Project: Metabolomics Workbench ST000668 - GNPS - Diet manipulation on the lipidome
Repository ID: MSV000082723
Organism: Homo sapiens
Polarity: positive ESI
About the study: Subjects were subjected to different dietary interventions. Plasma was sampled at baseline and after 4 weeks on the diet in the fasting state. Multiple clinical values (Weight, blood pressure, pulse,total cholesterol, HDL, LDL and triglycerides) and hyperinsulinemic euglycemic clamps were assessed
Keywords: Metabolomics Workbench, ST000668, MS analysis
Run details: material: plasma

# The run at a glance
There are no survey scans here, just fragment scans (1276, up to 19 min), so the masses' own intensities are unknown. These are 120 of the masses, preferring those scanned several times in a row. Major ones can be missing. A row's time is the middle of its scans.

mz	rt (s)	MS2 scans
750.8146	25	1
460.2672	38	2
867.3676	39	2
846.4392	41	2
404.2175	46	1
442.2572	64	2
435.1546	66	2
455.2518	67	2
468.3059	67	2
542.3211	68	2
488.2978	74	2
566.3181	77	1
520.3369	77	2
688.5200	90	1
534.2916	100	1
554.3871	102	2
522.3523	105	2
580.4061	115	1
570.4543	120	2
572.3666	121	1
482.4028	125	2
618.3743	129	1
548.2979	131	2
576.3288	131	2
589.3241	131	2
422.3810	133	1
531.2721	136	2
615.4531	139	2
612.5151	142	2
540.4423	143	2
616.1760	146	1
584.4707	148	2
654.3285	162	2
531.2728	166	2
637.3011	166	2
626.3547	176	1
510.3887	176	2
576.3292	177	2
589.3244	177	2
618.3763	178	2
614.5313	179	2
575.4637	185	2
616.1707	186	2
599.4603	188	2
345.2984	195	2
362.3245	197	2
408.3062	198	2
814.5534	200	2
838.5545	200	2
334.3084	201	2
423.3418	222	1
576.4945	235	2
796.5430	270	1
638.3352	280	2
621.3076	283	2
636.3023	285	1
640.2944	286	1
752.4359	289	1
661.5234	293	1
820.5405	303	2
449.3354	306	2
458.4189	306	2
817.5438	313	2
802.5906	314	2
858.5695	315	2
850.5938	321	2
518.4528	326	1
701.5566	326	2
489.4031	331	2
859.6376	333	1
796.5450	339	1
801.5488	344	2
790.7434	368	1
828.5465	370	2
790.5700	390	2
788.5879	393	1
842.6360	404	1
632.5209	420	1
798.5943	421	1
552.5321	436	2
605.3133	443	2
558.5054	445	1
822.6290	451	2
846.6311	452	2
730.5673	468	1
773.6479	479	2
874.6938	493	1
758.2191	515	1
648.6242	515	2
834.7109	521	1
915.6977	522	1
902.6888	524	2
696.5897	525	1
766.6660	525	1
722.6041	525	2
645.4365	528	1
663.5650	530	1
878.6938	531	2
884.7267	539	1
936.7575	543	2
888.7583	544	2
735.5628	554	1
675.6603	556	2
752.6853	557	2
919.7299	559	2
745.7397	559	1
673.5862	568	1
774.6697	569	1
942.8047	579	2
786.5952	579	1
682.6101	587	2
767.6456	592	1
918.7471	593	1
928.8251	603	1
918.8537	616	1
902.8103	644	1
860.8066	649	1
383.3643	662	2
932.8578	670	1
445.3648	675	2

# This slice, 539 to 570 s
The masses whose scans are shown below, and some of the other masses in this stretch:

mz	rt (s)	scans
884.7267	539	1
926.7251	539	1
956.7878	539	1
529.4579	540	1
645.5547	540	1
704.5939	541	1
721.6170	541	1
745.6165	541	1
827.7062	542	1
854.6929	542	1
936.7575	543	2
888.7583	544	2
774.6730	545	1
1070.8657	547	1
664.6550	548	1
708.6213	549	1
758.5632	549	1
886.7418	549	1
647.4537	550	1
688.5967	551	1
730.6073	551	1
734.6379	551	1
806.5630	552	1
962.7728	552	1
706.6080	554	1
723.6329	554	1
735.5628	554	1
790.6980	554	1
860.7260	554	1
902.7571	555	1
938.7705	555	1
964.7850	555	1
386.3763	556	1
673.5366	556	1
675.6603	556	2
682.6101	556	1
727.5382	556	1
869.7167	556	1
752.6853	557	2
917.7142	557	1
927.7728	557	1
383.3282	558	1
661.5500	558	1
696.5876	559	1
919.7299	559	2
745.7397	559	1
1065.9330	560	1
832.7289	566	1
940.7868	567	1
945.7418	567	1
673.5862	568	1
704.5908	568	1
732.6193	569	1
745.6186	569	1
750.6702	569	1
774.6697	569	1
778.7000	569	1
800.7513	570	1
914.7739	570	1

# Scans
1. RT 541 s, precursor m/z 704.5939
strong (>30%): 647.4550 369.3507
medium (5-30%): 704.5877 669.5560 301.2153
Lipid CE 20:5;O (C47H74O3, [M+NH4]+); chains and positions are not fixed.
Peak formulas, by exact mass: 301.2153 C20H29O2+; 369.3507 C27H45+; 669.5560 C47H73O2+; 704.5877 precursor

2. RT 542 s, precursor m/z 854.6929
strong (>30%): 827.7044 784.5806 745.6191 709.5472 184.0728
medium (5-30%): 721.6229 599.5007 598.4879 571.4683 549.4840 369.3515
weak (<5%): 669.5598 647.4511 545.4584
Level 3: PC O-42:3 | C50H96NO7P | [M+H]+. Only the total of carbons and double bonds is known.
Peak formulas, by exact mass: 184.0728 C5H15NO4P+; 369.3515 C27H45+; 549.4840 C35H65O4+; 709.5472 C42H78O6P+; 721.6229 C45H86O4P+

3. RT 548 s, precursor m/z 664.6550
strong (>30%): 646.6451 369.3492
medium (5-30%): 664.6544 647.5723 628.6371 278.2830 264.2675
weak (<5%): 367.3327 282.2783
Lipid Cer 43:1;O2 (C43H85NO3, [M+H]+); chains and positions are not fixed.
Peak formulas, by exact mass: 264.2675 C18H34N+; 278.2830 C19H36N+; 282.2783 C18H36NO+; 628.6371 C43H82NO+; 646.6451 C43H84NO2+; 664.6544 precursor

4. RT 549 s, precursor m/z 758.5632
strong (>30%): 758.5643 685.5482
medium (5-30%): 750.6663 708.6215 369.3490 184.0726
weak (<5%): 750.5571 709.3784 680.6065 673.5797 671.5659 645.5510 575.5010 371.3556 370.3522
PC 34:2, C42H80NO8P, [M+H]+; phosphatidylcholine by its class-specific fragments.
Peak formulas, by exact mass: 184.0726 C5H15NO4P+; 369.3490 C27H45+; 575.5010 C37H67O4+; 685.5482 C40H78O6P+; 758.5643 precursor

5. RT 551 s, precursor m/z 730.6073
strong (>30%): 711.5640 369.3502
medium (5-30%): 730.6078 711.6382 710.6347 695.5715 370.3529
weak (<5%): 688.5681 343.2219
A weak lead: CE 22:6;O, C49H76O3, [M+NH4]+.
Peak formulas, by exact mass: 369.3502 C27H45+; 695.5715 C49H75O2+; 730.6078 precursor

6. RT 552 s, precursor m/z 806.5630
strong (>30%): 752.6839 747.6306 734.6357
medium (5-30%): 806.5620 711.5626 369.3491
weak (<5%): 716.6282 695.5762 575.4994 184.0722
Tentative composition C46H81NO8P+. A better scan would help confirm this. Much of the strong signal is not assigned to this ion.

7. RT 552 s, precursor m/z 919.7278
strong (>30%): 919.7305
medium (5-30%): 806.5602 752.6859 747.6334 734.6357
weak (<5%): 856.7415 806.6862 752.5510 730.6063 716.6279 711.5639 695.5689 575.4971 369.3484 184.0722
Tentative composition C57H100NaO7+.
Peak formulas, by exact mass: 575.4971 C35H68NaO4+; 919.7305 precursor

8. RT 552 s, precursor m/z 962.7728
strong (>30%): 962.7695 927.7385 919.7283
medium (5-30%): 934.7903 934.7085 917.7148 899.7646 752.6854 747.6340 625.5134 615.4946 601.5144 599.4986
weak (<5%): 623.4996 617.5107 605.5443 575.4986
Losses from the precursor: H2O + NH3 to 927.7385, C2H7N to 917.7148. Formula: undetermined. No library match.

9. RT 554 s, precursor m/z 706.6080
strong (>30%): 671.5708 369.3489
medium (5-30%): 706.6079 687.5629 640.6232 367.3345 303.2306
Lipid CE 20:4;O (C47H76O3, [M+NH4]+); chains and positions are not fixed.
Peak formulas, by exact mass: 303.2306 C20H31O2+; 367.3345 C27H43+; 369.3489 C27H45+; 671.5708 C47H75O2+; 706.6079 precursor

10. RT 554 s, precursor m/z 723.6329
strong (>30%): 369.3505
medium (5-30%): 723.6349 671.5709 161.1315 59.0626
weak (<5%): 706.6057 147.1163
Fragments with one fitting formula: 161.1315 C12H17+. Ranked ion formulas (unconfirmed): C42H83N4O5+ 0.18. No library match.

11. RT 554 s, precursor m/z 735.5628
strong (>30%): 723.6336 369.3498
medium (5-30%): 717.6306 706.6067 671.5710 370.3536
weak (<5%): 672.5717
Comes out with scan 5, and together they fit one molecule, C49H76O3, as [M+NH4]+ there and [M+Na]+ here. A weak lead: CE 22:6;O, C49H76O3, [M+Na]+.

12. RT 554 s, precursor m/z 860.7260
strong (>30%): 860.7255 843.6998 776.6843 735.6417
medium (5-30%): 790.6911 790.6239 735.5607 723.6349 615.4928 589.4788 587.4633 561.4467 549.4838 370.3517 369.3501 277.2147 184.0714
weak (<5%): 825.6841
Tentative composition C53H98NO7+. A better scan would help confirm this.
Peak formulas, by exact mass: 277.2147 C18H29O2+; 369.3501 C27H45+; 549.4838 C35H65O4+; 561.4467 C35H61O5+; 587.4633 C37H63O5+; 589.4788 C37H65O5+; 776.6843 C49H92O6+•; 790.6911 C49H92NO6+; 860.7255 precursor

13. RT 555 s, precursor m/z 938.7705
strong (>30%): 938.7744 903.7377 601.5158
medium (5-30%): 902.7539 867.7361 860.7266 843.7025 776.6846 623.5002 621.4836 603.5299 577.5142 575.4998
Losses from the precursor: H2O + NH3 to 903.7377, 2 H2O to 902.7539. Formula: undetermined. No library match.

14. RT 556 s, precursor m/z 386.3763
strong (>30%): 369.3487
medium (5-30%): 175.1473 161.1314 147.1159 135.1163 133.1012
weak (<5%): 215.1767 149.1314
Composition C27H48N+; not identified further.
Peak formulas, by exact mass: 133.1012 C10H13+; 135.1163 C10H15+; 147.1159 C11H15+; 149.1314 C11H17+; 161.1314 C12H17+; 175.1473 C13H19+; 369.3487 C27H45+

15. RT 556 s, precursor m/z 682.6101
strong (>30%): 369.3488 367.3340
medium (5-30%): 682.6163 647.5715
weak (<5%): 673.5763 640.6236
Composition C45H80NO3+; not identified further.
Peak formulas, by exact mass: 367.3340 C27H43+; 369.3488 C27H45+; 647.5715 C45H75O2+; 682.6163 precursor

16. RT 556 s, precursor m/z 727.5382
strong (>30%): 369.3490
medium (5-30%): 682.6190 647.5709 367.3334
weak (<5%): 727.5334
Elutes with scan 9, and together they fit one molecule, C47H76O3, as [M+NH4]+ there and [M+K]+ here. A weak lead: CE 20:4;O, C47H76O3, [M+K]+. Another ion of the same compound would help confirm this.
Peak formulas, by exact mass: 367.3334 C27H43+; 369.3490 C27H45+; 647.5709 C45H75O2+; 727.5334 precursor

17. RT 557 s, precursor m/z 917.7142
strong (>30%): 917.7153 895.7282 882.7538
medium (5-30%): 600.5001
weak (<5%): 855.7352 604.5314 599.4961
Composition C57H98NaO7+; not identified further. Another ion of the same compound would help confirm this. Much of the strong signal is not assigned to this ion.

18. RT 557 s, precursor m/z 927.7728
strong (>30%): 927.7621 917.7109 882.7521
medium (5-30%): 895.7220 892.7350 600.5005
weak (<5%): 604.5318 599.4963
Tentative composition C57H103N2O7+. Another ion of the same compound would help confirm this.

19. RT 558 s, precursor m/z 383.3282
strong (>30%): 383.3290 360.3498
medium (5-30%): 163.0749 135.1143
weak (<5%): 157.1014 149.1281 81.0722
Composition C27H43O+; not identified further. A better scan would help confirm this.

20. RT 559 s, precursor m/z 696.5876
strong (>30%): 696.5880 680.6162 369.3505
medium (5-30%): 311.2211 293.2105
C45H78NO4+; most likely C45H74O4 as [M+NH4]+. No structure assigned.
Peak formulas, by exact mass: 293.2105 C18H29O3+; 311.2211 C18H31O4+; 369.3505 C27H45+; 696.5880 precursor

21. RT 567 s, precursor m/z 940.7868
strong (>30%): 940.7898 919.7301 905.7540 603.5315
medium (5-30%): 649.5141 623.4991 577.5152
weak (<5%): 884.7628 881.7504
Tentative composition C59H106NO7+.
Peak formulas, by exact mass: 577.5152 C37H69O4+; 603.5315 C39H71O4+; 623.4991 C41H67O4+; 884.7628 C56H102NO6+; 905.7540 C59H101O6+; 940.7898 precursor

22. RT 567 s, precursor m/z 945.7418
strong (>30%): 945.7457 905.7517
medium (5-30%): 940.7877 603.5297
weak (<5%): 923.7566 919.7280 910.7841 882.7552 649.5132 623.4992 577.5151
Tentative composition C59H102NaO7+.
Peak formulas, by exact mass: 649.5132 C41H70NaO4+; 945.7457 precursor

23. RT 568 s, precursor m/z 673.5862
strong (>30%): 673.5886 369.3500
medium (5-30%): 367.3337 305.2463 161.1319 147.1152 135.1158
A weak lead: CE 20:4, C47H76O2, [M+H]+. A better scan would help confirm this.
Peak formulas, by exact mass: 135.1158 C10H15+; 161.1319 C12H17+; 305.2463 C20H33O2+; 367.3337 C27H43+; 369.3500 C27H45+; 673.5886 precursor

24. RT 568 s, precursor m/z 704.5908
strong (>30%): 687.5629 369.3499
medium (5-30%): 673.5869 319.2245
Ranked ion formulas (unconfirmed): C42H78N3O5+ 0.45. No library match.

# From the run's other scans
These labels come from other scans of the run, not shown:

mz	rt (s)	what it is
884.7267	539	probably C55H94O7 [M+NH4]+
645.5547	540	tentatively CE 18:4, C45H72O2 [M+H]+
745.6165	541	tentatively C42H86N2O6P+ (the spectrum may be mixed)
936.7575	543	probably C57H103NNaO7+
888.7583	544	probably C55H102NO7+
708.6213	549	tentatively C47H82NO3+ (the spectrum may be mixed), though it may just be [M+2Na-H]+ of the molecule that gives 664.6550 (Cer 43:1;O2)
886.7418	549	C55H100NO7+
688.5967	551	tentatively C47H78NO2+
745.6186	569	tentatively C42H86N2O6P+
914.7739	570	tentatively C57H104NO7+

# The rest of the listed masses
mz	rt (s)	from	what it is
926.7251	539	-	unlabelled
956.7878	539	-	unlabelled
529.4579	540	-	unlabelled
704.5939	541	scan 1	CE 20:5;O, C47H74O3 [M+NH4]+
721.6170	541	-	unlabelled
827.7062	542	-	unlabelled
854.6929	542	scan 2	PC O-42:3, C50H96NO7P [M+H]+
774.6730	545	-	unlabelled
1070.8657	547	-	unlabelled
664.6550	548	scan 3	Cer 43:1;O2, C43H85NO3 [M+H]+
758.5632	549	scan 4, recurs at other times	PC 34:2, C42H80NO8P [M+H]+ (perhaps background, or a peak's tail)
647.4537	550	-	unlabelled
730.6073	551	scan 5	tentatively CE 22:6;O, C49H76O3 [M+NH4]+
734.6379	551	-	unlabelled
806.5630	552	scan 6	tentatively C46H81NO8P+ (the spectrum may be mixed)
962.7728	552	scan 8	unlabelled
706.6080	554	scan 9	CE 20:4;O, C47H76O3 [M+NH4]+
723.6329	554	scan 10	unlabelled
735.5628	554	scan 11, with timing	probably [M+Na]+ of the molecule that gives 730.6073 (tentatively CE 22:6;O)
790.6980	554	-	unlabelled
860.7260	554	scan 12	tentatively C53H98NO7+
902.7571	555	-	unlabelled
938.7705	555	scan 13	unlabelled
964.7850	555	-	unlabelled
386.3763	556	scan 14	C27H48N+
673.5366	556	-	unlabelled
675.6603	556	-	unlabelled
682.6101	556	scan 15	C45H80NO3+
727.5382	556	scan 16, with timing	probably [M+K]+ of the molecule that gives 706.6080 (CE 20:4;O)
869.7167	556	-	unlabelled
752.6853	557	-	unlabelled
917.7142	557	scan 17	probably C57H98NaO7+ (the spectrum may be mixed)
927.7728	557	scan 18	tentatively C57H103N2O7+
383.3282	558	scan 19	probably C27H43O+
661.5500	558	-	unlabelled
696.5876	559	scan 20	probably C45H74O4 [M+NH4]+
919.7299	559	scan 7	tentatively C57H100NaO7+
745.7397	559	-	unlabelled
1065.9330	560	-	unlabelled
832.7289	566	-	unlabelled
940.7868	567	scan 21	tentatively C59H106NO7+
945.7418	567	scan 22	tentatively C59H102NaO7+
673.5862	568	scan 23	tentatively CE 20:4, C47H76O2 [M+H]+
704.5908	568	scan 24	unlabelled
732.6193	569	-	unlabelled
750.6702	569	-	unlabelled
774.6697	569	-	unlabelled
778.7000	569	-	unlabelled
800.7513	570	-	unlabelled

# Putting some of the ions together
- At 551 s, 2 masses probably come from one molecule, tentatively CE 22:6;O (C49H76O3): 730.6073 [M+NH4]+ and 735.5628 [M+Na]+.
- At 554 s, 2 masses probably come from one molecule, CE 20:4;O (C47H76O3): 706.6080 [M+NH4]+ and 727.5382 [M+K]+.